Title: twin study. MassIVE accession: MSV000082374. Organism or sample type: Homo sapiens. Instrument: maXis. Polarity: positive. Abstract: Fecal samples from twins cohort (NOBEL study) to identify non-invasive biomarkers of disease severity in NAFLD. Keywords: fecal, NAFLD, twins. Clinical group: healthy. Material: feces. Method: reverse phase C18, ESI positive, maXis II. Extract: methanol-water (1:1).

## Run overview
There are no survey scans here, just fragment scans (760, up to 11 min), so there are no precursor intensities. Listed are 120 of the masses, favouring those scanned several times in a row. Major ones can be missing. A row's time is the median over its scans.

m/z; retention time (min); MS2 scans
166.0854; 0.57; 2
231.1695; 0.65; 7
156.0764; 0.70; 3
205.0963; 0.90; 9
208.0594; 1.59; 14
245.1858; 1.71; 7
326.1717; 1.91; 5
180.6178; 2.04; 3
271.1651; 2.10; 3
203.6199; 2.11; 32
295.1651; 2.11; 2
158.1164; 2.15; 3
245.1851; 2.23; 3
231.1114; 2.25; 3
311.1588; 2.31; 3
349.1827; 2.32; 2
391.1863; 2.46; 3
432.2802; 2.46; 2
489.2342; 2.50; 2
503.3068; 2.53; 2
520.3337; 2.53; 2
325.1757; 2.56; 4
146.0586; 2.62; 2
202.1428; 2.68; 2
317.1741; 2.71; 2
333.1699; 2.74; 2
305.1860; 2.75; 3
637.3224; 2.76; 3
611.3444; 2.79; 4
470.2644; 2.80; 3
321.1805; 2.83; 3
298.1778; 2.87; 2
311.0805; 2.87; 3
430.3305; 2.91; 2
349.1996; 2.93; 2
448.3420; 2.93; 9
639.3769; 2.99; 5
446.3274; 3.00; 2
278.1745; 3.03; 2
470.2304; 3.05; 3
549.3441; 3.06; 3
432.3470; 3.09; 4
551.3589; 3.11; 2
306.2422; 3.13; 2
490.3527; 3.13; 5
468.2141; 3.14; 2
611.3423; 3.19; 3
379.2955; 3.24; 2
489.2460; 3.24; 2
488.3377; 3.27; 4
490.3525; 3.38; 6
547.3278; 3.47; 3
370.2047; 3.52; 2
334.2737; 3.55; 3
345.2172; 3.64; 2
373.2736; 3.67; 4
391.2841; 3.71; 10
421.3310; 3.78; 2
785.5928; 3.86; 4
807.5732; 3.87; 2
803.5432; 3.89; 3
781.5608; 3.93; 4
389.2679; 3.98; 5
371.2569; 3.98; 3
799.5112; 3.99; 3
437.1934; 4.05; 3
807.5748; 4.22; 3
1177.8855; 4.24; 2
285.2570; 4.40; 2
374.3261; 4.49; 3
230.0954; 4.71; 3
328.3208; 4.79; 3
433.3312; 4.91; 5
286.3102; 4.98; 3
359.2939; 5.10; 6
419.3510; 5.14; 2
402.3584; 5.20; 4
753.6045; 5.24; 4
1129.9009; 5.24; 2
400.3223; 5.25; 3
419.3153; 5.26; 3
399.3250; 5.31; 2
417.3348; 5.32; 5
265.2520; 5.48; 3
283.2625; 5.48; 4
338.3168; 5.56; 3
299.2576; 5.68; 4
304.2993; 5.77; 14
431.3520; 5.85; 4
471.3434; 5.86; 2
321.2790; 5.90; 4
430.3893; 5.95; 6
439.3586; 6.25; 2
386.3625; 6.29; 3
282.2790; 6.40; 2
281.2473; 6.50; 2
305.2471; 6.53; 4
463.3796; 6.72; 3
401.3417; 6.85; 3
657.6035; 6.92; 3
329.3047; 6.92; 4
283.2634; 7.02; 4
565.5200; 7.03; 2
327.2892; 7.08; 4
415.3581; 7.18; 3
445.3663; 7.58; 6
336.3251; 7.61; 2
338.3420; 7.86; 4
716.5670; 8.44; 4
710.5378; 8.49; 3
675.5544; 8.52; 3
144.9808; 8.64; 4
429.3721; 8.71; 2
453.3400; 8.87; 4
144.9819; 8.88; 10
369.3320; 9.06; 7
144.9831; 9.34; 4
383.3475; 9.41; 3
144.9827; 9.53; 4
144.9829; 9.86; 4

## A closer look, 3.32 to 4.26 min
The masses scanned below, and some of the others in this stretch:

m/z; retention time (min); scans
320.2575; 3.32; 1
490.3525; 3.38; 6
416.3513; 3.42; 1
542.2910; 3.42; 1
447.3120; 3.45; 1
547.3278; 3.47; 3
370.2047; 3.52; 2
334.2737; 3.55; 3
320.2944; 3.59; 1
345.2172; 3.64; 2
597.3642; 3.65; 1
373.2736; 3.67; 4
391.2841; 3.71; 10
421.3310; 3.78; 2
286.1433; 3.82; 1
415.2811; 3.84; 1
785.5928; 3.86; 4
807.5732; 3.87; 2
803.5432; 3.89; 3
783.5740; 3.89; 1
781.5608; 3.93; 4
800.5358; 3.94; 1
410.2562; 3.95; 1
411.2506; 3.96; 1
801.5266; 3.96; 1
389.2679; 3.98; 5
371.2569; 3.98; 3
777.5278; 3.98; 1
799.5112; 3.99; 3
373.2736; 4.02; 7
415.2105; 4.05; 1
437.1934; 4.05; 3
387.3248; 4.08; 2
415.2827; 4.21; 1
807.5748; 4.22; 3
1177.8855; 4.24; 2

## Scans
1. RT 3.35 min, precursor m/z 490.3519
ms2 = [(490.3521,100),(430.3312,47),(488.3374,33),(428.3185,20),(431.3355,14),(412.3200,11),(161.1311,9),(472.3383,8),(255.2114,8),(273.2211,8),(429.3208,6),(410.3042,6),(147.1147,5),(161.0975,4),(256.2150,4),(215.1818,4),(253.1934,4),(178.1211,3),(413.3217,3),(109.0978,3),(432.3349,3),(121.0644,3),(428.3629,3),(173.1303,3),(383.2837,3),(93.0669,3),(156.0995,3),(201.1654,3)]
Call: Likely formula C29H47NO5 ([M+H]+, ion C29H48NO5+). (p = 0.84). Likely class: Steroids and steroid derivatives.
Peak formulas, by exact mass: 121.0644 = C8H9O+; 161.1311 = C12H17+; 173.1303 = C13H17+; 178.1211 = C11H16NO+; 253.1934 = C19H25+; 273.2211 = C19H29O+; 410.3042 = C27H40NO2+; 412.3200 = C27H42NO2+ (loss of C2H6O3); 430.3312 = C27H44NO3+ (loss of C2H4O2); 472.3383 = C29H46NO4+ (loss of H2O); 490.3521 = C29H48NO5+ precursor
Structure candidates for C29H47NO5 [M+H]+, most likely first: CC(=O)OC1CC(CO)CNC12OC1CC3C4CCC5CC(O)CCC5(C)C4CCC3(C)C1C2C (in silico) (0.10); CC(=O)OC1CCC2(C)C(CCC3C2CCC2(C)C3CC3OC4(NCC(CO)CC4O)C(C)C32)C1 (in silico) (0.03); other (0.87)

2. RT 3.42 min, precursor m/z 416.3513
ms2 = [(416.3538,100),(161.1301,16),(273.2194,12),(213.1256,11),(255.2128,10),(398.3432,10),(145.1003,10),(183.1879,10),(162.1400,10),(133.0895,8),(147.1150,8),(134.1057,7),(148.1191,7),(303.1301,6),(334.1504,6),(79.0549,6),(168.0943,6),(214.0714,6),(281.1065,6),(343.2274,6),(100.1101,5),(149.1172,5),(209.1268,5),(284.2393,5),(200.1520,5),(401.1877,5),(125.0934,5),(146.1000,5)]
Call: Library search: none. No confident formula. Small ions: 149.1172 C7H17O3+, 145.1003 C11H13+.

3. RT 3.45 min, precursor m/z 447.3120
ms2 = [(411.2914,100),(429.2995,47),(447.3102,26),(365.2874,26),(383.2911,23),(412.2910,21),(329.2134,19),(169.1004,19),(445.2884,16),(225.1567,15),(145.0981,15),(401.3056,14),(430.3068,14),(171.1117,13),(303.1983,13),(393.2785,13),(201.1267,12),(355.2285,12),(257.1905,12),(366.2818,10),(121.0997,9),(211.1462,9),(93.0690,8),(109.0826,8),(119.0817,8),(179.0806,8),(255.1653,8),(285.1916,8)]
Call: Likely formula C27H42O5 ([M+H]+, ion C27H43O5+).

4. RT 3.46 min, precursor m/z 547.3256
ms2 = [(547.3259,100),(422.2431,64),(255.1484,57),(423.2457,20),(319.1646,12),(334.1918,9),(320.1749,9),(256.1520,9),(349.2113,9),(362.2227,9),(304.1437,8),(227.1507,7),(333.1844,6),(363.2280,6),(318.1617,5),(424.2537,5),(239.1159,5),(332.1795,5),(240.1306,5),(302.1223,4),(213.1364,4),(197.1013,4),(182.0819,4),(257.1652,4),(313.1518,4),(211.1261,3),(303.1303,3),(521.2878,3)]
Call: Likely formula C32H42N4O4 ([M+H]+, ion C32H43N4O4+). A better scan would help confirm this. (p = 0.75).
Peak formulas, by exact mass: 197.1013 = C8H13N4O2+; 213.1364 = C14H17N2+; 239.1159 = C15H15N2O+; 255.1484 = C16H19N2O+; 303.1303 = C16H19N2O4+; 313.1518 = C18H21N2O3+; 319.1646 = C17H23N2O4+; 333.1844 = C23H25O2+; 334.1918 = C23H26O2+•; 349.2113 = C19H29N2O4+; 547.3259 = C32H43N4O4+ precursor

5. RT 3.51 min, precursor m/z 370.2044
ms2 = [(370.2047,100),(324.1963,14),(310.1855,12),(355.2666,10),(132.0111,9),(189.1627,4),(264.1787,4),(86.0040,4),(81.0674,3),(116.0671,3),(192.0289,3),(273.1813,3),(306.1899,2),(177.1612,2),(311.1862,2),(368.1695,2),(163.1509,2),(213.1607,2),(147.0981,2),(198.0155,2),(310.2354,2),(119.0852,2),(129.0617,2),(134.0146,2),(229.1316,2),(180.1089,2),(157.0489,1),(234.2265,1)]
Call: Best ion formula, uncertain: C19H32NO4S+. A better scan would help confirm this.

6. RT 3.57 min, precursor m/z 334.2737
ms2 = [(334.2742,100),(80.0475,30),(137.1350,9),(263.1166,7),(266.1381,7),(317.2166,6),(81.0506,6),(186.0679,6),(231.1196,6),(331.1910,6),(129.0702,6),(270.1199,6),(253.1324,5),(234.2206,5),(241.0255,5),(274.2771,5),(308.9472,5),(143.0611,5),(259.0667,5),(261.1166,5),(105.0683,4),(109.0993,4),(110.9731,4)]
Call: Best ion formula, uncertain: C21H36NO2+.

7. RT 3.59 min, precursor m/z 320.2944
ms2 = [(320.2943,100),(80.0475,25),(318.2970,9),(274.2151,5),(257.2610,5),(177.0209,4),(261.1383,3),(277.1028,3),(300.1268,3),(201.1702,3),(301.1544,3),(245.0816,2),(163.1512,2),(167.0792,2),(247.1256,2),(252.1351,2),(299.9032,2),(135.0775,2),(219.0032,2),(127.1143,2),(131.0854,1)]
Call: Best ion formula, uncertain: C21H38NO+. A better scan would help confirm this.

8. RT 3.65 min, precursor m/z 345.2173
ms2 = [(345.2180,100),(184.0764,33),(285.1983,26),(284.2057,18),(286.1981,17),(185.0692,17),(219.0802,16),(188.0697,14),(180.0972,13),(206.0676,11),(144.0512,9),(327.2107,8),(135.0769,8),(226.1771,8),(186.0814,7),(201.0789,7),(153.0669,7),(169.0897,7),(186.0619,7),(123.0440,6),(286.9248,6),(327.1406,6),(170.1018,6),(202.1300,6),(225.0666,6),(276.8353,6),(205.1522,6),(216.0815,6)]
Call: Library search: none. No confident formula. Small ions: 170.1018 C6H12N5O+, 123.0440 C7H7O2+.

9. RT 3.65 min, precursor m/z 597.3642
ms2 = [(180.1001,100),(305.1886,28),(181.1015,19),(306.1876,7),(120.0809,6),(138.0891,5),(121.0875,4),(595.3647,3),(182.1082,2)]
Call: Tentatively Stercobilinogen, CCC1C(=O)NC(Cc2[nH]c(Cc3[nH]c(CC4NC(=O)C(C)C4CC)c(C)c3CCC(=O)O)c(CCC(=O)O)c2C)C1C (C33H48N4O6, [M+H]+). (p = 0.69).
Peak formulas, by exact mass: 120.0809 = C8H10N+; 180.1001 = C10H14NO2+; 305.1886 = C22H25O+
Structure candidates for C33H48N4O6 [M+H]+, most likely first: Stercobilinogen, CCC1C(=O)NC(Cc2[nH]c(Cc3[nH]c(CC4NC(=O)C(C)C4CC)c(C)c3CCC(=O)O)c(CCC(=O)O)c2C)C1C (0.69); other (0.31)

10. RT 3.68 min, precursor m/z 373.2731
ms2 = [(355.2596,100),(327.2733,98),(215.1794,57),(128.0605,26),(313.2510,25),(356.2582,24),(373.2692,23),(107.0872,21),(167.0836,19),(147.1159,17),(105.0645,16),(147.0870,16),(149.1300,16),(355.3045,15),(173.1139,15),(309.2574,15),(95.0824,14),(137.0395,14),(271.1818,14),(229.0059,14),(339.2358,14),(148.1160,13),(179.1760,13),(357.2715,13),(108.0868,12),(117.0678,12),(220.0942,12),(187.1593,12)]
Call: Ion formula C24H37O3+; adduct and structure open. Much of the strong signal is not assigned to this ion.

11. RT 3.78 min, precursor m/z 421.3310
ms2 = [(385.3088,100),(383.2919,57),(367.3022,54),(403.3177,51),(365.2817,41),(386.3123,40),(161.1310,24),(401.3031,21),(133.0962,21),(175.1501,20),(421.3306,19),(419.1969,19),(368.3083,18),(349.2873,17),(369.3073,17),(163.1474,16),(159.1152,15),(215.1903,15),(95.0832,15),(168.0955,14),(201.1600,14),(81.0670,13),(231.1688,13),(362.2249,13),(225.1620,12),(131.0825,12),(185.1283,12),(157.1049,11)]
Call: Ion formula C26H45O4+; adduct and structure open.

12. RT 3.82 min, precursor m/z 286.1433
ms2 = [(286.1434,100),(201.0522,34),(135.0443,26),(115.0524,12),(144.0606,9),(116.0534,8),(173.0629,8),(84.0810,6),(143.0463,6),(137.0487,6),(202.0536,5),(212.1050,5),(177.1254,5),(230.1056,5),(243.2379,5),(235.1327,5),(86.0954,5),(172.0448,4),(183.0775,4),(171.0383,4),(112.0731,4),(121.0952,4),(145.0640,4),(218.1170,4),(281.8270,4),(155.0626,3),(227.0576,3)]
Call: Tentatively Piperine, O=C(C=CC=Cc1ccc2c(c1)OCO2)N1CCCCC1 (C17H19NO3, [M+H]+).

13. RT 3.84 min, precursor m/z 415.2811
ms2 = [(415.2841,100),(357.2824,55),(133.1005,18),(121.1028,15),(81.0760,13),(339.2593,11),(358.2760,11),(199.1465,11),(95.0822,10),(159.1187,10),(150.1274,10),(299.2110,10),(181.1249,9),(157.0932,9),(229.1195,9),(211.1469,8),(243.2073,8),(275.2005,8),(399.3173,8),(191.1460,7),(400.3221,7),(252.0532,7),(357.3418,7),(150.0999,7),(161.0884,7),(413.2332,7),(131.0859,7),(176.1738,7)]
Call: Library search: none. No confident formula. Small ions: 150.1274 C10H16N+, 133.1005 C10H13+.

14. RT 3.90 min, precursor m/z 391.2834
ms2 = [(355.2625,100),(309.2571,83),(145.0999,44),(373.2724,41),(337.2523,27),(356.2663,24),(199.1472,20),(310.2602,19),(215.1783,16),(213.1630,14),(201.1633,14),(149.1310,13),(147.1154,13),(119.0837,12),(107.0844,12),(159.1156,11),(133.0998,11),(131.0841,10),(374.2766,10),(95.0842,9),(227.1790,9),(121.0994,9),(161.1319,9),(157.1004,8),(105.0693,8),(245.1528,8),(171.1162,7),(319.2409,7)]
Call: Neutral formula C24H38O4 ([M+H]+); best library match 12-Ketolithocholic acid, SMILES CC(CCC(=O)O)C1CCC2C3CCC4CC(O)CCC4(C)C3CC(=O)C12C.
Peak formulas, by exact mass: 95.0842 = C7H11+; 105.0693 = C8H9+; 107.0844 = C8H11+; 121.0994 = C9H13+; 131.0841 = C10H11+; 133.0998 = C10H13+; 145.0999 = C11H13+; 147.1154 = C11H15+; 149.1310 = C11H17+; 157.1004 = C12H13+; 159.1156 = C12H15+; 161.1319 = C12H17+; 171.1162 = C13H15+; 199.1472 = C15H19+; 201.1633 = C15H21+; 213.1630 = C16H21+; 215.1783 = C16H23+; 227.1790 = C17H23+; 245.1528 = C16H21O2+; 309.2571 = C23H33+; 319.2409 = C24H31+; 337.2523 = C24H33O+ (loss of 3 H2O); 355.2625 = C24H35O2+ (loss of 2 H2O); 373.2724 = C24H37O3+ (loss of H2O)

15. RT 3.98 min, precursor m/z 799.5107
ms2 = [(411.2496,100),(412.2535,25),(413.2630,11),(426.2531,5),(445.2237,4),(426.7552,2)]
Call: Ion formula C48H72NaO8+; adduct and structure open. (p = 0.99).
Peak formulas, by exact mass: 413.2630 = C24H38NaO4+

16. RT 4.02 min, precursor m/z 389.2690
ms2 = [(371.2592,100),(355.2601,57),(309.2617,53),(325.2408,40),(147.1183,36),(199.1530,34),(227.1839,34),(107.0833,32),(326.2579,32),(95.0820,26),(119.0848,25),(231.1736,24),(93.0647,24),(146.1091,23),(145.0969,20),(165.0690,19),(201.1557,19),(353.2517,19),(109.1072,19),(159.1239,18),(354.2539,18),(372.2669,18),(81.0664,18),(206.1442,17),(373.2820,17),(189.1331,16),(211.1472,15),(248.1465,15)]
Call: Likely formula C24H36O4 ([M+H]+, ion C24H37O4+). Much of the strong signal is not assigned to this ion.

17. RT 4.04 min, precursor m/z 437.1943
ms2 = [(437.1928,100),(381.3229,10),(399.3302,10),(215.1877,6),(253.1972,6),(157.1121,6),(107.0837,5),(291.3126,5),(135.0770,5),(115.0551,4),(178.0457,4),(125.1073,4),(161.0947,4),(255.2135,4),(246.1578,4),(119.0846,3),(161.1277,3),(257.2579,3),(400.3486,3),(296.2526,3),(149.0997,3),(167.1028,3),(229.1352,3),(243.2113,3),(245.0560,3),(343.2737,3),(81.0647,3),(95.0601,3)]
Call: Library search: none. No confident formula. Small ions: 125.1073 C7H13N2+, 119.0846 C9H11+, 95.0601 C5H7N2+.

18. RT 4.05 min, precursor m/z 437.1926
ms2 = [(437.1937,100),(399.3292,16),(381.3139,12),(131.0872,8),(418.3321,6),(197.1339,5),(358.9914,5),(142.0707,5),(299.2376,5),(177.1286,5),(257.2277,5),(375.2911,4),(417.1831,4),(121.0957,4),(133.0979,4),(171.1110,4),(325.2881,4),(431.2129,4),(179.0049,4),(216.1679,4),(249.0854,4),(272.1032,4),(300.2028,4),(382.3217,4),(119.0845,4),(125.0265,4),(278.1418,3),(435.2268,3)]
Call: Best ion formula, uncertain: C24H30NaO6+. A better scan would help confirm this.

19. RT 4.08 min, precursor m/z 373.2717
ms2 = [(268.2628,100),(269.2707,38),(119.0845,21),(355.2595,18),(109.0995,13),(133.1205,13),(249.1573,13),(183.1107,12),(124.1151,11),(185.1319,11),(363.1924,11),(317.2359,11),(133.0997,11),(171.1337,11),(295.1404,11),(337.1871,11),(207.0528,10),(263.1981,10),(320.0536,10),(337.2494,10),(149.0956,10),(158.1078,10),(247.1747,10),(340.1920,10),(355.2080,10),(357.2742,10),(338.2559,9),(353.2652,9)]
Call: Best ion formula, uncertain: C24H37O3+. A better scan would help confirm this. Much of the strong signal is not assigned to this ion.

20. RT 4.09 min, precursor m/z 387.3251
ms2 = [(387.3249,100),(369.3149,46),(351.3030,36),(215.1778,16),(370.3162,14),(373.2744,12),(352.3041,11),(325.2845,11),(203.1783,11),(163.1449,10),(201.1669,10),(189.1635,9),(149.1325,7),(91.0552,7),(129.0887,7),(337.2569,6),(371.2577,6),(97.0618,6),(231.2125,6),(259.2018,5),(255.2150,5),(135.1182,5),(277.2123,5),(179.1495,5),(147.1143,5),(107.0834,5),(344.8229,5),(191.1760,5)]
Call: Best ion formula, uncertain: C26H43O2+.

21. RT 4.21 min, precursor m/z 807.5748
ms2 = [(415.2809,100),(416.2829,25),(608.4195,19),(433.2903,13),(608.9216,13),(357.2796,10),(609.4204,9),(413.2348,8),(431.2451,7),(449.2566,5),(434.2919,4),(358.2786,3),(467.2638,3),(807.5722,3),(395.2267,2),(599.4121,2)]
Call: Ion formula C48H80NaO8+; adduct and structure open. A better scan would help confirm this. (p = 0.95)

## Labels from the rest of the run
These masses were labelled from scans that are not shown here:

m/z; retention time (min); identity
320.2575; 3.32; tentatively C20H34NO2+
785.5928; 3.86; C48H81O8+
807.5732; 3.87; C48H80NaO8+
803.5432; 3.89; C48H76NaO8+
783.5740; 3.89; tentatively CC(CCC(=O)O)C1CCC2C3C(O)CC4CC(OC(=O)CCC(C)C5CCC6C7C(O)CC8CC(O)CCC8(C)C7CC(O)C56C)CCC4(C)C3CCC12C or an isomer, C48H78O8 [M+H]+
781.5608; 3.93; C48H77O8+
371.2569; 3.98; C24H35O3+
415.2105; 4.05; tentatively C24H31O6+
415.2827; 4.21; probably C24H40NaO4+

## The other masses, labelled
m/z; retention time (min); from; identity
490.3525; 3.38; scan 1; probably C29H47NO5 [M+H]+
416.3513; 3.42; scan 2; unknown
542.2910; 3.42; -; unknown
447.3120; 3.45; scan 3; probably C27H42O5 [M+H]+
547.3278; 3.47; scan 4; probably C32H42N4O4 [M+H]+
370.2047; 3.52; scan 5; tentatively C19H32NO4S+
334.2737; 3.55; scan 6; tentatively C21H36NO2+
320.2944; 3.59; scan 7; tentatively C21H38NO+
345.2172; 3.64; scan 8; unknown
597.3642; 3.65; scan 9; tentatively Stercobilinogen, C33H48N4O6 [M+H]+
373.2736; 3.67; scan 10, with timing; probably [M+H-H2O]+ of the molecule that gives 391.2841 (putatively 12-Ketolithocholic acid)
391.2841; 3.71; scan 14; putatively 12-Ketolithocholic acid, C24H38O4 [M+H]+
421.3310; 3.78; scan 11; probably C26H45O4+
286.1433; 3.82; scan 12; tentatively Piperine, C17H19NO3 [M+H]+
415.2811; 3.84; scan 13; unknown
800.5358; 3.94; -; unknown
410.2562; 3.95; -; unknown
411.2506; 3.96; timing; probably [M+Na]+ of the molecule that gives 389.2679 (C24H36O4)
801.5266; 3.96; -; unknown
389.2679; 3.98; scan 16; probably C24H36O4 [M+H]+ (the spectrum may be mixed)
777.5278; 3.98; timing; probably [2M+H]+ of the molecule that gives 389.2679 (C24H36O4)
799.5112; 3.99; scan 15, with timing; probably [2M+Na]+ of the molecule that gives 389.2679 (C24H36O4)
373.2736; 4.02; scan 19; tentatively C24H37O3+ (the spectrum may be mixed)
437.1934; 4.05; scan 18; tentatively C24H30NaO6+
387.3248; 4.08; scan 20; tentatively C26H43O2+
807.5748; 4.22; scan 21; probably C48H80NaO8+
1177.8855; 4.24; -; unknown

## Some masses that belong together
- At 3.71 min, 2 masses probably come from one molecule, putatively 12-Ketolithocholic acid (C24H38O4): 391.2841 [M+H]+ and 373.2736 [M+H-H2O]+.
- At 3.98 min, 4 masses probably come from one molecule, C24H36O4: 389.2679 [M+H]+, 411.2506 [M+Na]+, 777.5278 [2M+H]+ and 799.5112 [2M+Na]+.